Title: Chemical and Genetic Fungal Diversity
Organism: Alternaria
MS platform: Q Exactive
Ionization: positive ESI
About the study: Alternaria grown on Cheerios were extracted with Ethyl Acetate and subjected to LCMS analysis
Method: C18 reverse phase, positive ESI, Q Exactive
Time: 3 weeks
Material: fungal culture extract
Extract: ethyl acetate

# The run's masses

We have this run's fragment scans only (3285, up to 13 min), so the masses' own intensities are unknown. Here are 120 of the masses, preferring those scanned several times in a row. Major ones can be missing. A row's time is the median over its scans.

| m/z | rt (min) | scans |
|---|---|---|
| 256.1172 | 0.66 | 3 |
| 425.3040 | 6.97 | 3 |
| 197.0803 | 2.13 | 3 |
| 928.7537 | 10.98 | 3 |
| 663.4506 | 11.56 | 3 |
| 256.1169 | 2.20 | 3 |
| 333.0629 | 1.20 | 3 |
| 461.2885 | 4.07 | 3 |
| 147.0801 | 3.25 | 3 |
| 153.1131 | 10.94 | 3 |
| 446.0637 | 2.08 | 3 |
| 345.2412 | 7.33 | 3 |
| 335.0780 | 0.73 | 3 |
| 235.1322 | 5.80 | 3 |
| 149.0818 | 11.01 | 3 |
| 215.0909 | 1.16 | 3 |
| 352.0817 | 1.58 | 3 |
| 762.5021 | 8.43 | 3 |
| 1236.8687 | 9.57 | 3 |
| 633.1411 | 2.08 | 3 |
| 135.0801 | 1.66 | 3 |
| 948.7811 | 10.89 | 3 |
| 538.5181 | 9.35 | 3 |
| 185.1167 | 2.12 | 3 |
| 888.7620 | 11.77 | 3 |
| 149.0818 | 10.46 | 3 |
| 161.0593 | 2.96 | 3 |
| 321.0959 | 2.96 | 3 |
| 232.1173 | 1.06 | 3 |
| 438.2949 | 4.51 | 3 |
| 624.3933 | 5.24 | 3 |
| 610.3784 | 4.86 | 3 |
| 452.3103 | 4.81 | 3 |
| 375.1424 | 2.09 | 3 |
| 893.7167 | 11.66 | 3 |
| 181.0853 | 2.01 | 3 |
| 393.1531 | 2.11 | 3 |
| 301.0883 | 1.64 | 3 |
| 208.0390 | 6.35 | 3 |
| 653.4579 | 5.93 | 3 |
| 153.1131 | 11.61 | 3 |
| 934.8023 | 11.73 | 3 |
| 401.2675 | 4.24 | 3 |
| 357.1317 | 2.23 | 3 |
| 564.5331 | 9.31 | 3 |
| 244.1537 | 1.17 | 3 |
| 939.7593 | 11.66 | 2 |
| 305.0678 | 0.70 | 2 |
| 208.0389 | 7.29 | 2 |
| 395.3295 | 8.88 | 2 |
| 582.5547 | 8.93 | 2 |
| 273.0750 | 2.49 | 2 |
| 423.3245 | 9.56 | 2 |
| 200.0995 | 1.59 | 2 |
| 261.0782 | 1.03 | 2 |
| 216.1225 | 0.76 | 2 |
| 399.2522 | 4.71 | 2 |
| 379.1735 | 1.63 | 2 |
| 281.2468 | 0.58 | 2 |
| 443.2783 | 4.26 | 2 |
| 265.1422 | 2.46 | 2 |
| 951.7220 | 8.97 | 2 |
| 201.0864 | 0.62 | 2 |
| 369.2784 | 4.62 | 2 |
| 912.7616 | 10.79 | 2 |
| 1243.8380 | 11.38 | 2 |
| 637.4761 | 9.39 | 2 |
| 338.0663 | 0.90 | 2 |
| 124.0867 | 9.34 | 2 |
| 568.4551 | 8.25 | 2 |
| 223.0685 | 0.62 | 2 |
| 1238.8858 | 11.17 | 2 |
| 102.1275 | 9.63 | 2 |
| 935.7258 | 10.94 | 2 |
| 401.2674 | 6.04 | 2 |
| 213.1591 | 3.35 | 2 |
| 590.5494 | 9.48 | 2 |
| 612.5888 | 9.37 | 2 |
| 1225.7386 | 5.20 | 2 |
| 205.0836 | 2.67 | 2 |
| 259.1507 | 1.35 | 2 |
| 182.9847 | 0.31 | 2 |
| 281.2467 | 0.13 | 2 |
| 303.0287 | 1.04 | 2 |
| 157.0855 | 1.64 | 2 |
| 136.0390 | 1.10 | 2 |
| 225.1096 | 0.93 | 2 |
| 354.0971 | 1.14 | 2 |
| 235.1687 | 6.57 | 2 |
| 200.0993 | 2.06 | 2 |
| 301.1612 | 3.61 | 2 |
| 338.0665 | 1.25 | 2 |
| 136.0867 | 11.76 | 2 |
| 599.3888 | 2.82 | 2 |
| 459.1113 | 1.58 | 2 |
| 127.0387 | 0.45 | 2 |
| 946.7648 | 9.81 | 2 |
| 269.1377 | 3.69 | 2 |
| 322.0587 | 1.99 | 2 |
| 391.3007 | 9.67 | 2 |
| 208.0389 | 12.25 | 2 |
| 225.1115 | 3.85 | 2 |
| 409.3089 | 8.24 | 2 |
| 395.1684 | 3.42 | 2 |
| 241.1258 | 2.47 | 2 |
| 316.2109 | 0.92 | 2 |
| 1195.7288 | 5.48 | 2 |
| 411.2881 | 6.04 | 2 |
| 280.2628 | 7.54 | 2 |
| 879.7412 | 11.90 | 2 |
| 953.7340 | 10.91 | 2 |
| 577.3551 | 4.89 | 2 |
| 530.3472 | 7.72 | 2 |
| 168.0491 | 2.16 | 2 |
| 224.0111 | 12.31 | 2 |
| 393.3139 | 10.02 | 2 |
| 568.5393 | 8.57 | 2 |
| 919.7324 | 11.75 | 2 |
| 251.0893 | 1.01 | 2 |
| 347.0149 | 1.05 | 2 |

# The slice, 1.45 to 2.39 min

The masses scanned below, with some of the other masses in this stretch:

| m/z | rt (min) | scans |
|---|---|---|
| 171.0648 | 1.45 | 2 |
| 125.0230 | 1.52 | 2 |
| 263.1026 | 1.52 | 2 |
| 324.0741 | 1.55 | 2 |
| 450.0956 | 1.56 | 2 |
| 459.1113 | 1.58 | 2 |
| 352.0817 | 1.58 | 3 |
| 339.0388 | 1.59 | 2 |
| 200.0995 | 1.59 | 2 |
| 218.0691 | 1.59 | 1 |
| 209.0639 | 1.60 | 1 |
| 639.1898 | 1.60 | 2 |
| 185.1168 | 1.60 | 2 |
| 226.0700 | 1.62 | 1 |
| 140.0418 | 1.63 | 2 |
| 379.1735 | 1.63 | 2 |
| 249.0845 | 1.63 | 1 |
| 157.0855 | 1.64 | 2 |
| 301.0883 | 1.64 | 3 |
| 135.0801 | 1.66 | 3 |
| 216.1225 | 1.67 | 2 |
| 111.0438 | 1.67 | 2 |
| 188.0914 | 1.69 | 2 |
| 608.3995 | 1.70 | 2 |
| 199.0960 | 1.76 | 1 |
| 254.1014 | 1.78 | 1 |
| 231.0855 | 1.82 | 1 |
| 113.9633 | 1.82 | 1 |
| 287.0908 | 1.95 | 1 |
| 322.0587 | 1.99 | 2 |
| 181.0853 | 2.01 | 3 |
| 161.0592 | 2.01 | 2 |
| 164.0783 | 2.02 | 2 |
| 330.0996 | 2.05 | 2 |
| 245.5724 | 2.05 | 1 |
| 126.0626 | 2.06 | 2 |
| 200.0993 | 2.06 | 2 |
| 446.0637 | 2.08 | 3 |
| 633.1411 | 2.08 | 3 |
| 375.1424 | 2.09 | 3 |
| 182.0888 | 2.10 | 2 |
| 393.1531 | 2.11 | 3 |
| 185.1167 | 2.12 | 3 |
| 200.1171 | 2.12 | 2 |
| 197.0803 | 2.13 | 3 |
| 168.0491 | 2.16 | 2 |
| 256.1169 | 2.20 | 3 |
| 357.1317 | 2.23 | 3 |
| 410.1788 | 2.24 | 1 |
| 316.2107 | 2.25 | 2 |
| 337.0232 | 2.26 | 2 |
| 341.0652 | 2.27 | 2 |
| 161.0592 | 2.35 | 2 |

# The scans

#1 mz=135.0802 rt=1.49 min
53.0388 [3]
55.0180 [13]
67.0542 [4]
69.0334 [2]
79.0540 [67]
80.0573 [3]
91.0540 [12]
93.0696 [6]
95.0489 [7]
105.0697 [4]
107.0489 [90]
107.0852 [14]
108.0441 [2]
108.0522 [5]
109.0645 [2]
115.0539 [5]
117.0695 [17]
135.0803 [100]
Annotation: Ion formula C9H11O+; adduct and structure open. Estimated probability 1.00.
Peak formulas, by exact mass:
55.0180: C3H3O+ loss of C6H8
67.0542: C5H7+ loss of C4H4O
79.0540: C6H7+ loss of C3H4O
91.0540: C7H7+ loss of C2H4O
93.0696: C7H9+ loss of C2H2O
95.0489: C6H7O+ loss of C3H4
105.0697: C8H9+ loss of CH2O
107.0489: C7H7O+ loss of C2H4
107.0852: C8H11+ loss of CO
117.0695: C9H9+ loss of H2O
135.0803: precursor

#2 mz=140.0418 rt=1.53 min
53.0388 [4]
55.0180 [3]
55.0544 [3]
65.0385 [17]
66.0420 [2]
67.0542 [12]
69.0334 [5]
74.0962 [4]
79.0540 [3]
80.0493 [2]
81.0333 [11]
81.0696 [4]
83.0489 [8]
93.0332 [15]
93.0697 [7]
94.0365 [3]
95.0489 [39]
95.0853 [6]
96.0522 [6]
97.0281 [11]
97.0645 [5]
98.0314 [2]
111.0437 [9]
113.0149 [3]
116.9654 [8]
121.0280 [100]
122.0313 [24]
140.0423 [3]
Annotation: Likely formula C7H6O3 ([M+H]+, ion C7H7O3+). The selected precursor is its M+1 isotope peak. Estimated probability 0.72.

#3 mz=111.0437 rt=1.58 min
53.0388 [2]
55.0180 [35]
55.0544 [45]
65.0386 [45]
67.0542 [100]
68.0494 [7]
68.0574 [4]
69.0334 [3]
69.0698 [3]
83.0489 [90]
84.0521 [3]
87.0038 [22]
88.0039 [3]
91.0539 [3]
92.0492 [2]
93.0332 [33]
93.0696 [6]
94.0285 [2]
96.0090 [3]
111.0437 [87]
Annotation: Ion formula C6H7O2+; adduct and structure open. Estimated probability 1.00.
Peak formulas, by exact mass:
55.0180: C3H3O+ loss of C3H4O
55.0544: C4H7+ loss of C2O2
65.0386: C5H5+ loss of CH2O2
67.0542: C5H7+ loss of CO2
83.0489: C5H7O+ loss of CO
93.0332: C6H5O+ loss of H2O
111.0437: precursor

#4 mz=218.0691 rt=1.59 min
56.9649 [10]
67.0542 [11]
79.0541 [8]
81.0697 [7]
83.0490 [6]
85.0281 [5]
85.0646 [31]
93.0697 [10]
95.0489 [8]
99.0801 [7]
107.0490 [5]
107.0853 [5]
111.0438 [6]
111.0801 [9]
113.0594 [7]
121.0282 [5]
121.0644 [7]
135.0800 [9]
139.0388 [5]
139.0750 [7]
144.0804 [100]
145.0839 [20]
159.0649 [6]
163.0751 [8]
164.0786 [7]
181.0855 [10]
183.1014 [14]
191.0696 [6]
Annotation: Small ions: 144.0804 C10H10N+, 139.0750 C8H11O2+, 113.0594 C6H9O2+, 111.0801 C7H11O+, 111.0438 C6H7O2+, 99.0801 C6H11O+, 95.0489 C6H7O+, 85.0646 C5H9O+, 85.0281 C4H5O2+, 83.0490 C5H7O+, 81.0697 C6H9+, 79.0541 C6H7+, 67.0542 C5H7+.

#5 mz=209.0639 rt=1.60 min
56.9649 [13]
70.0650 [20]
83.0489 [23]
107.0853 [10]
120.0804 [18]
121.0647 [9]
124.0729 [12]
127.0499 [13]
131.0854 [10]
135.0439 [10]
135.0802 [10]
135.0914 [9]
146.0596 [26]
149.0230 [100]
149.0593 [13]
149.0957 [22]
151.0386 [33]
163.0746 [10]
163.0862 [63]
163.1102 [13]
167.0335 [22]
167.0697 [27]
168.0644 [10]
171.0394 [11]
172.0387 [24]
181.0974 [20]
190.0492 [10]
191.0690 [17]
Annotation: Small ions: 149.0957 C10H13O+, 135.0802 C9H11O+, 131.0854 C10H11+, 127.0499 C5H7N2O2+, 121.0647 C8H9O+, 107.0853 C8H11+, 83.0489 C5H7O+.

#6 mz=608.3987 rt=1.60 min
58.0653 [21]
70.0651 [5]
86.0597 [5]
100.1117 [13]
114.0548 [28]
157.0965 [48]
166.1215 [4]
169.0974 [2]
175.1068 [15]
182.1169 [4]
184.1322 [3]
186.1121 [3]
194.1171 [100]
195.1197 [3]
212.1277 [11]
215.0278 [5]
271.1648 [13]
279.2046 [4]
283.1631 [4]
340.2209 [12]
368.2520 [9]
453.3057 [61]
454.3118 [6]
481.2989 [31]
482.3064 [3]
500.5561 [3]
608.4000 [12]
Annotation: Likely formula C31H53N5O7 ([M+H]+, ion C31H54N5O7+). Estimated probability 0.99. Class: Peptidomimetics.
Peak formulas, by exact mass:
58.0653: C3H8N+
70.0651: C4H8N+
86.0597: C4H8NO+
100.1117: C6H14N+
114.0548: C5H8NO2+
157.0965: C7H13N2O2+
175.1068: C7H15N2O3+
194.1171: C11H16NO2+
212.1277: C11H18NO3+
271.1648: C13H23N2O4+
453.3057: C23H41N4O5+
608.4000: precursor
Structure candidates for C31H53N5O7 [M+H]+, most likely first:
CCC(C)C1NC(=O)C2CCCN2C(=O)C(C(C)CC)OC(=O)CCNC(=O)C(C)N(C)C(=O)C(C(C)CC)N(C)C1=O (0.07)
CCC(C)C1N=C(O)C2CCCN2C(=O)C(CC(C)C)OC(=O)CCN=C(O)C(C)N(C)C(=O)C(C(C)CC)N(C)C1=O (0.06)
not listed (0.87)

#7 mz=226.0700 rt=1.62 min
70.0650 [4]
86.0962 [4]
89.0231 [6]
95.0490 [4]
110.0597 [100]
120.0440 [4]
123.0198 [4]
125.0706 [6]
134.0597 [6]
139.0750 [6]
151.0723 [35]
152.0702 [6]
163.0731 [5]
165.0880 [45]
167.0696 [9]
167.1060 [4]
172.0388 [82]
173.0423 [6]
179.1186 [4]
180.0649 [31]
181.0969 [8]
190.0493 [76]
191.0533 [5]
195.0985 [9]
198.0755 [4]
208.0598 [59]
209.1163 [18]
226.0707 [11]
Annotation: Likely formula C10H11NO5 ([M+H]+, ion C10H12NO5+). Estimated probability 0.97.
Peak formulas, by exact mass:
70.0650: C4H8N+
89.0231: C3H5O3+
95.0490: C6H7O+
110.0597: C6H8NO+
120.0440: C7H6NO+
134.0597: C8H8NO+ loss of C2H4O4
139.0750: C8H11O2+ loss of C2HNO3
152.0702: C8H10NO2+ loss of C2H2O3
167.0696: C9H11O3+ loss of CHNO2
172.0388: C10H6NO2+ loss of 3 H2O
180.0649: C9H10NO3+ loss of CH2O2
190.0493: C10H8NO3+ loss of 2 H2O
208.0598: C10H10NO4+ loss of H2O
226.0707: precursor
Structure candidates for C10H11NO5 [M+H]+, most likely first:
O=C(O)CC(O)C(=O)Nc1ccccc1O (in silico) (0.07)
O=C(CC(O)C(=O)O)Nc1ccccc1O (in silico) (0.03)
not listed (0.90)

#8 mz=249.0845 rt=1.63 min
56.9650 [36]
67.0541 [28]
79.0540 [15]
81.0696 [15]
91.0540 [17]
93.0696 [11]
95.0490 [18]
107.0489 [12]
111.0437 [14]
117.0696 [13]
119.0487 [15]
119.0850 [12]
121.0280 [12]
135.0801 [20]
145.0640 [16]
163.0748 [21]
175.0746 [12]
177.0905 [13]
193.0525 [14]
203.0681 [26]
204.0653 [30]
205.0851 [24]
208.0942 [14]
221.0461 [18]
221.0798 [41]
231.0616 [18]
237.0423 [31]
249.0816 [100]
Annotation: Small ions: 145.0640 C10H9O+, 119.0850 C9H11+, 111.0437 C6H7O2+, 107.0489 C7H7O+, 95.0490 C6H7O+, 93.0696 C7H9+, 91.0540 C7H7+, 81.0696 C6H9+, 79.0540 C6H7+, 67.0541 C5H7+. Possible markers: 91.0540 (benzyl or tropylium).

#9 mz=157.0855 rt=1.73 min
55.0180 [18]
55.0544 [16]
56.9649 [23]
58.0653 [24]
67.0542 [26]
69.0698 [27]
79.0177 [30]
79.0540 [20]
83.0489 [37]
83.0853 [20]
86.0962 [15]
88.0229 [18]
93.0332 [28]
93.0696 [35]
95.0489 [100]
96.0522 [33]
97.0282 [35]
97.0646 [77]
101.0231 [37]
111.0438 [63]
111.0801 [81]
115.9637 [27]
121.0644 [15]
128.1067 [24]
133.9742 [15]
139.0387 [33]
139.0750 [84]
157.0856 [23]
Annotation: Precursor ion composition C8H13O3+; no structure assigned.
Peak formulas, by exact mass:
55.0180: C3H3O+
55.0544: C4H7+
67.0542: C5H7+ loss of C3H6O3
69.0698: C5H9+ loss of C3H4O3
79.0177: C5H3O+
79.0540: C6H7+ loss of C2H6O3
83.0489: C5H7O+ loss of C3H6O2
83.0853: C6H11+ loss of C2H2O3
93.0332: C6H5O+
93.0696: C7H9+ loss of CH2O2 + H2O
95.0489: C6H7O+ loss of C2H6O2
97.0282: C5H5O2+ loss of C3H8O
97.0646: C6H9O+ loss of C2H4O2
101.0231: C4H5O3+ loss of C4H8
111.0438: C6H7O2+ loss of C2H6O
111.0801: C7H11O+ loss of CH2O2
121.0644: C8H9O+ loss of 2 H2O
139.0750: C8H11O2+ loss of H2O
157.0856: precursor

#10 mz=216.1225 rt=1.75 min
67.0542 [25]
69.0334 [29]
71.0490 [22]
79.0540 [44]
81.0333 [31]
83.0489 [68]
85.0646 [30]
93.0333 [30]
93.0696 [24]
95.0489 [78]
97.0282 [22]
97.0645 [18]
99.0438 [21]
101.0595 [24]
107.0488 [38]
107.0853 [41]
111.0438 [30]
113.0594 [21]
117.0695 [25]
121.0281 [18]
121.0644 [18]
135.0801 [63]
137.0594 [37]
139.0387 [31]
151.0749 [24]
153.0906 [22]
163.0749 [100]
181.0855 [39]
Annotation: Likely formula C10H14O4 ([M+NH4]+, ion C10H18NO4+). Estimated probability 0.99.
Peak formulas, by exact mass:
67.0542: C5H7+
69.0334: C4H5O+
71.0490: C4H7O+
79.0540: C6H7+
81.0333: C5H5O+
83.0489: C5H7O+
85.0646: C5H9O+
93.0333: C6H5O+
93.0696: C7H9+
95.0489: C6H7O+
97.0282: C5H5O2+
97.0645: C6H9O+
99.0438: C5H7O2+
101.0595: C5H9O2+
107.0488: C7H7O+
107.0853: C8H11+
111.0438: C6H7O2+
113.0594: C6H9O2+
117.0695: C9H9+
121.0281: C7H5O2+
121.0644: C8H9O+
135.0801: C9H11O+
137.0594: C8H9O2+
139.0387: C7H7O3+
151.0749: C9H11O2+
153.0906: C9H13O2+ loss of CH5NO2
163.0749: C10H11O2+ loss of 2 H2O + NH3
181.0855: C10H13O3+ loss of H2O + NH3

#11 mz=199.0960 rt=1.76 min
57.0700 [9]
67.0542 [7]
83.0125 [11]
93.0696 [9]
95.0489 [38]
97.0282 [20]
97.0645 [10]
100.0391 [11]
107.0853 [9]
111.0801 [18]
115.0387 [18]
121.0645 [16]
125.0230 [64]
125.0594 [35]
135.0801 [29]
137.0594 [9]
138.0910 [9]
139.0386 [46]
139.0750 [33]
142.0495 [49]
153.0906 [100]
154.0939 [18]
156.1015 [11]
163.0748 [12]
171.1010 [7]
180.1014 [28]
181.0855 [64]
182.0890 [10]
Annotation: Likely formula C10H14O4 ([M+H]+, ion C10H15O4+). Estimated probability 0.96.
Peak formulas, by exact mass:
57.0700: C4H9+
67.0542: C5H7+
83.0125: C4H3O2+
93.0696: C7H9+
95.0489: C6H7O+
97.0282: C5H5O2+
97.0645: C6H9O+
107.0853: C8H11+ loss of C2H4O4
111.0801: C7H11O+ loss of C3H4O3
115.0387: C5H7O3+ loss of C5H8O
121.0645: C8H9O+ loss of C2H6O3
125.0230: C6H5O3+ loss of C4H10O
125.0594: C7H9O2+ loss of C3H6O2
135.0801: C9H11O+ loss of CH2O2 + H2O
137.0594: C8H9O2+ loss of C2H6O2
139.0386: C7H7O3+ loss of C3H8O
139.0750: C8H11O2+ loss of C2H4O2
153.0906: C9H13O2+ loss of CH2O2
163.0748: C10H11O2+ loss of 2 H2O
171.1010: C9H15O3+ loss of CO
181.0855: C10H13O3+ loss of H2O

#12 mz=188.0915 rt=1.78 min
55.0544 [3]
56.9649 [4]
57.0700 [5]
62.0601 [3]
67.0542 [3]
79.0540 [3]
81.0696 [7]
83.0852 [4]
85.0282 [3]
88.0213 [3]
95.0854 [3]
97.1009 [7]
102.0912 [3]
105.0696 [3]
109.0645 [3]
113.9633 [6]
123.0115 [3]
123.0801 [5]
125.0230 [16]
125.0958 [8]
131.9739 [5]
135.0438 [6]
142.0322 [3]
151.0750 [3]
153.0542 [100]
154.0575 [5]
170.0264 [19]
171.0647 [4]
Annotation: Likely formula C8H10O4 ([M+NH4]+, ion C8H14NO4+). Estimated probability 0.94. Class: Furans.
Peak formulas, by exact mass:
57.0700: C4H9+
81.0696: C6H9+
83.0852: C6H11+
97.1009: C7H13+ loss of CHNO4
125.0230: C6H5O3+
135.0438: C8H7O2+ loss of 2 H2O + NH3
153.0542: C8H9O3+ loss of H2O + NH3

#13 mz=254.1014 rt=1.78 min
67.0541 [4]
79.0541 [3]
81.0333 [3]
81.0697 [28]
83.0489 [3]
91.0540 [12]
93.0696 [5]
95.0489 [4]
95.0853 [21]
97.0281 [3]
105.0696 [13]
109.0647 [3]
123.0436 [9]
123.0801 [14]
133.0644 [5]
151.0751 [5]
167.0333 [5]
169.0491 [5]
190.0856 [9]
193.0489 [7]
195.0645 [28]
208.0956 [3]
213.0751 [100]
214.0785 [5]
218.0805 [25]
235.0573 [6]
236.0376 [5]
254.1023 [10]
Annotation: Ion formula C12H16NO5+; adduct and structure open. Estimated probability 0.98.
Peak formulas, by exact mass:
81.0697: C6H9+
91.0540: C7H7+
93.0696: C7H9+
95.0853: C7H11+
105.0696: C8H9+
123.0436: C7H7O2+
123.0801: C8H11O+
133.0644: C9H9O+
151.0751: C9H11O2+
167.0333: C8H7O4+ loss of C4H9NO
169.0491: C8H9O4+ loss of C4H7NO
190.0856: C11H12NO2+ loss of CH2O2 + H2O
193.0489: C10H9O4+ loss of C2H7NO
195.0645: C10H11O4+ loss of C2H5NO
213.0751: C10H13O5+ loss of C2H3N
218.0805: C12H12NO3+ loss of 2 H2O
254.1023: precursor

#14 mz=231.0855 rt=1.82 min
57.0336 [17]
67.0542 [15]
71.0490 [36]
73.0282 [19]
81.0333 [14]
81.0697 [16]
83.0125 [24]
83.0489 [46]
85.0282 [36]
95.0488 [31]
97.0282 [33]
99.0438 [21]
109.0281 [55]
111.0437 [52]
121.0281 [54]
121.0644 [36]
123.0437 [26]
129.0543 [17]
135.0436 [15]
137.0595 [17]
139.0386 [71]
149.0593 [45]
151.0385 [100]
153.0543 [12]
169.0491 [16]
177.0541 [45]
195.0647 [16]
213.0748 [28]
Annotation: Formula only (level 4): C10H14O6, [M+H]+.
Peak formulas, by exact mass:
57.0336: C3H5O+
67.0542: C5H7+
71.0490: C4H7O+
73.0282: C3H5O2+
81.0333: C5H5O+
81.0697: C6H9+
83.0125: C4H3O2+
83.0489: C5H7O+
85.0282: C4H5O2+
95.0488: C6H7O+
97.0282: C5H5O2+
99.0438: C5H7O2+
109.0281: C6H5O2+
111.0437: C6H7O2+
121.0281: C7H5O2+
121.0644: C8H9O+
123.0437: C7H7O2+
129.0543: C6H9O3+
135.0436: C8H7O2+
137.0595: C8H9O2+ loss of C2H6O4
139.0386: C7H7O3+ loss of C3H8O3
149.0593: C9H9O2+
151.0385: C8H7O3+
153.0543: C8H9O3+ loss of C2H6O3
169.0491: C8H9O4+ loss of C2H6O2
177.0541: C10H9O3+ loss of 3 H2O
195.0647: C10H11O4+ loss of 2 H2O
213.0748: C10H13O5+ loss of H2O

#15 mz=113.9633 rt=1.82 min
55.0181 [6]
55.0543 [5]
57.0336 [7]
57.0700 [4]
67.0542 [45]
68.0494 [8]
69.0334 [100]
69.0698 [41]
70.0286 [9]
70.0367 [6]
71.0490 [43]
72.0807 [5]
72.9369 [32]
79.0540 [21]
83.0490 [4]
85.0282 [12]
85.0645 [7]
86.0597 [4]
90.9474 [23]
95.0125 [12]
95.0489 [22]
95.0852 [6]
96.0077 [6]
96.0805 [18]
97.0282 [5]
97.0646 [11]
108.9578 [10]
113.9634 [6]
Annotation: Unassigned.

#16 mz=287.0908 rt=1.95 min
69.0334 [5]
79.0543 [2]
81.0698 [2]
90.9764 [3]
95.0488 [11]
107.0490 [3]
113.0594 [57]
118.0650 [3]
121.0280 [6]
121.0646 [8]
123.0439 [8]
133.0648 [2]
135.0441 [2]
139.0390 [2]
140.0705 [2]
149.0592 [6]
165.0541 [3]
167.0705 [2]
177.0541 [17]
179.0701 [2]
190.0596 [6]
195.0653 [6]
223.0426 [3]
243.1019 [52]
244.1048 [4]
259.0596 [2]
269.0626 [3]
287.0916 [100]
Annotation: Mass differences fit CO2 to 243.1019. Small ions: 123.0439 C7H7O2+, 121.0646 C8H9O+, 113.0594 C6H9O2+, 95.0488 C6H7O+, 69.0334 C4H5O+.

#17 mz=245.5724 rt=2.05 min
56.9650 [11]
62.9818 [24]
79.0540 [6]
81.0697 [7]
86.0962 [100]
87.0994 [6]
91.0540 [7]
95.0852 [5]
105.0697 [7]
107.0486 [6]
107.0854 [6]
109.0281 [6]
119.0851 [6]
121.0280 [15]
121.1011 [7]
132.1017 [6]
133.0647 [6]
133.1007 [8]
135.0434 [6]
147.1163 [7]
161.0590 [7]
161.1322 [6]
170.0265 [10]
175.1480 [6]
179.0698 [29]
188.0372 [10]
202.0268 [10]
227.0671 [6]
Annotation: Unassigned.

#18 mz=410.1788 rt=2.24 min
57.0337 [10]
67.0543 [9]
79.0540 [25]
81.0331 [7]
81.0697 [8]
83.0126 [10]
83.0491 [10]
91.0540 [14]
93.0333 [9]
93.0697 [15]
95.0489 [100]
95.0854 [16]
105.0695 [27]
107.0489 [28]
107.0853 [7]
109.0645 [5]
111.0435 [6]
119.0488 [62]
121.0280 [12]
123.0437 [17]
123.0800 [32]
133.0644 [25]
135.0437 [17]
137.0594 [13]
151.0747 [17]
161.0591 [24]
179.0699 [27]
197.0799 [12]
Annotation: Best ion formula, uncertain: C20H28NO8+. Estimated probability 0.63.
Peak formulas, by exact mass:
57.0337: C3H5O+
67.0543: C5H7+
79.0540: C6H7+
81.0331: C5H5O+
81.0697: C6H9+
83.0126: C4H3O2+
83.0491: C5H7O+
91.0540: C7H7+
93.0333: C6H5O+
93.0697: C7H9+
95.0489: C6H7O+
95.0854: C7H11+
105.0695: C8H9+
107.0489: C7H7O+
107.0853: C8H11+
109.0645: C7H9O+
111.0435: C6H7O2+
119.0488: C8H7O+
121.0280: C7H5O2+
123.0437: C7H7O2+
123.0800: C8H11O+
133.0644: C9H9O+
135.0437: C8H7O2+
137.0594: C8H9O2+
151.0747: C9H11O2+
161.0591: C10H9O2+
179.0699: C10H11O3+
197.0799: C10H13O4+
Structure candidates for C20H24O8 [M+NH4]+, most likely first:
Vermiculine, CC(=O)CC1CCC(=O)C=CC(=O)OC(CC(C)=O)CCC(=O)C=CC(=O)O1 (0.20)
Vermiculinic acid, CC(=O)C=CCCC(=O)C=CC(=O)OC(CCC(=O)C=CC(=O)O)CC(C)=O (0.13)
not listed (0.67)

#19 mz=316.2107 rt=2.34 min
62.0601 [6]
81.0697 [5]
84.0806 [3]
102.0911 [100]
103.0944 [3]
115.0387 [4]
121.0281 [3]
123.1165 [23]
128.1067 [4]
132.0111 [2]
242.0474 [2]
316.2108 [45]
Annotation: Likely formula C16H29NO5 ([M+H]+, ion C16H30NO5+). Estimated probability 0.90. Class: Fatty Acyls.
Peak formulas, by exact mass:
62.0601: C2H8NO+
81.0697: C6H9+
102.0911: C5H12NO+
123.1165: C9H15+
316.2108: precursor
Structure candidates for C16H29NO5 [M+H]+, most likely first:
COC(=O)CCC(=O)OCCN1C(C)(C)CC(O)CC1(C)C (0.11)
CC1(C)CC(OC(=O)CCCC(=O)O)CC(C)(C)N1CCO (in silico) (0.03)
COC(=O)CCC(=O)OC1CC(C)(C)N(CCO)C(C)(C)C1 (in silico) (0.03)
not listed (0.83)

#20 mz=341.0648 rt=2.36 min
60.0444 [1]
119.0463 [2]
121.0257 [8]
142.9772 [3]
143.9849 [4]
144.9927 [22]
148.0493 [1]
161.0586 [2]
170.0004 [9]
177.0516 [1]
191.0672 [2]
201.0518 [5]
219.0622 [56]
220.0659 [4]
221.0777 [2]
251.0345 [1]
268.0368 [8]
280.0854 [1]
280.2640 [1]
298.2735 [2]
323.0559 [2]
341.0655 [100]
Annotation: Likely formula C13H18O7S ([M+Na]+, ion C13H18NaO7S+). Estimated probability 0.94.
Peak formulas, by exact mass:
121.0257: C5H6NaO2+
142.9772: C3H4NaO3S+
144.9927: C3H6NaO3S+
201.0518: C10H10NaO3+
219.0622: C10H12NaO4+
268.0368: C10H13NaO5S+•
341.0655: precursor

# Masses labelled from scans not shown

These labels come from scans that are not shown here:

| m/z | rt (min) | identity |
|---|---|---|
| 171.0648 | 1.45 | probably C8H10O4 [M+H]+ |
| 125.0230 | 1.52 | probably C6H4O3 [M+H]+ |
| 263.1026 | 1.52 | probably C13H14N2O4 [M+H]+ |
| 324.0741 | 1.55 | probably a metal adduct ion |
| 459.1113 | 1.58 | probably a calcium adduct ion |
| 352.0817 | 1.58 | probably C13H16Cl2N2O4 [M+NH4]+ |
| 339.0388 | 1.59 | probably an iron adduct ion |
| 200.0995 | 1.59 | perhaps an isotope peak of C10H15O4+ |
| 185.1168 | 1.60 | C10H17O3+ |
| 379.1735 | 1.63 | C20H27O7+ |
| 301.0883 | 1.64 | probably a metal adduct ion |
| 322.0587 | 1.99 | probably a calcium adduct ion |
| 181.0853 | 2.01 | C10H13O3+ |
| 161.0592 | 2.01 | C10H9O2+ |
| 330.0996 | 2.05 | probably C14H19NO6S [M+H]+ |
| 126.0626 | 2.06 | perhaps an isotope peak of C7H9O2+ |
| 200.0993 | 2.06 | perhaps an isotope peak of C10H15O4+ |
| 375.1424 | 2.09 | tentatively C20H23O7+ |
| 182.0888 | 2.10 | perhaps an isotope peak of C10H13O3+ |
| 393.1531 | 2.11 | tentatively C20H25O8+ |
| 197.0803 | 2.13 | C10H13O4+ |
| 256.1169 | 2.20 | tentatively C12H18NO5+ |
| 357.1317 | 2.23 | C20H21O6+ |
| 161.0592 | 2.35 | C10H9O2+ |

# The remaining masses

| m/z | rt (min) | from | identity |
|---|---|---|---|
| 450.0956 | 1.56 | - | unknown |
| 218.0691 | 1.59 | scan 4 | unknown |
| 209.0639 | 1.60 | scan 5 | unknown |
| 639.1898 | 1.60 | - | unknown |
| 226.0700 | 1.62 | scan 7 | probably C10H11NO5 [M+H]+ |
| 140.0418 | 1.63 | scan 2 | perhaps an isotope peak of C7H7O3+ |
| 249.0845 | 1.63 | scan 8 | unknown |
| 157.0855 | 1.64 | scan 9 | C8H13O3+ |
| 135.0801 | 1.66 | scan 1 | C9H11O+ |
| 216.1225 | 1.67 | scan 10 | probably C10H14O4 [M+NH4]+ |
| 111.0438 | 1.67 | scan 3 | C6H7O2+ |
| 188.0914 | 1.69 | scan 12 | probably C8H10O4 [M+NH4]+ |
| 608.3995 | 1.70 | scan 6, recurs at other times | probably C31H53N5O7 [M+H]+ (perhaps background, or a peak's tail) |
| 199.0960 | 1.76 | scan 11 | probably C10H14O4 [M+H]+ |
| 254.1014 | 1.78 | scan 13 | C12H16NO5+ |
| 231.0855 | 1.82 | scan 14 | probably C10H14O6 [M+H]+ |
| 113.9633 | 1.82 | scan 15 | unknown |
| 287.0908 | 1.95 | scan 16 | unknown |
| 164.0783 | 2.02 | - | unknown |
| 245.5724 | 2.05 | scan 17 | unknown |
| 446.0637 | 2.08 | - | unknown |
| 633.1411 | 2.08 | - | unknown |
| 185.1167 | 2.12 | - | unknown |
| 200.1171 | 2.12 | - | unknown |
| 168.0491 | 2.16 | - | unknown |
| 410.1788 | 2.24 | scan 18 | tentatively C20H28NO8+ |
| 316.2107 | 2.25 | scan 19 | probably C16H29NO5 [M+H]+ |
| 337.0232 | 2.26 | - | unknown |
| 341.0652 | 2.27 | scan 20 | probably C13H18O7S [M+Na]+ |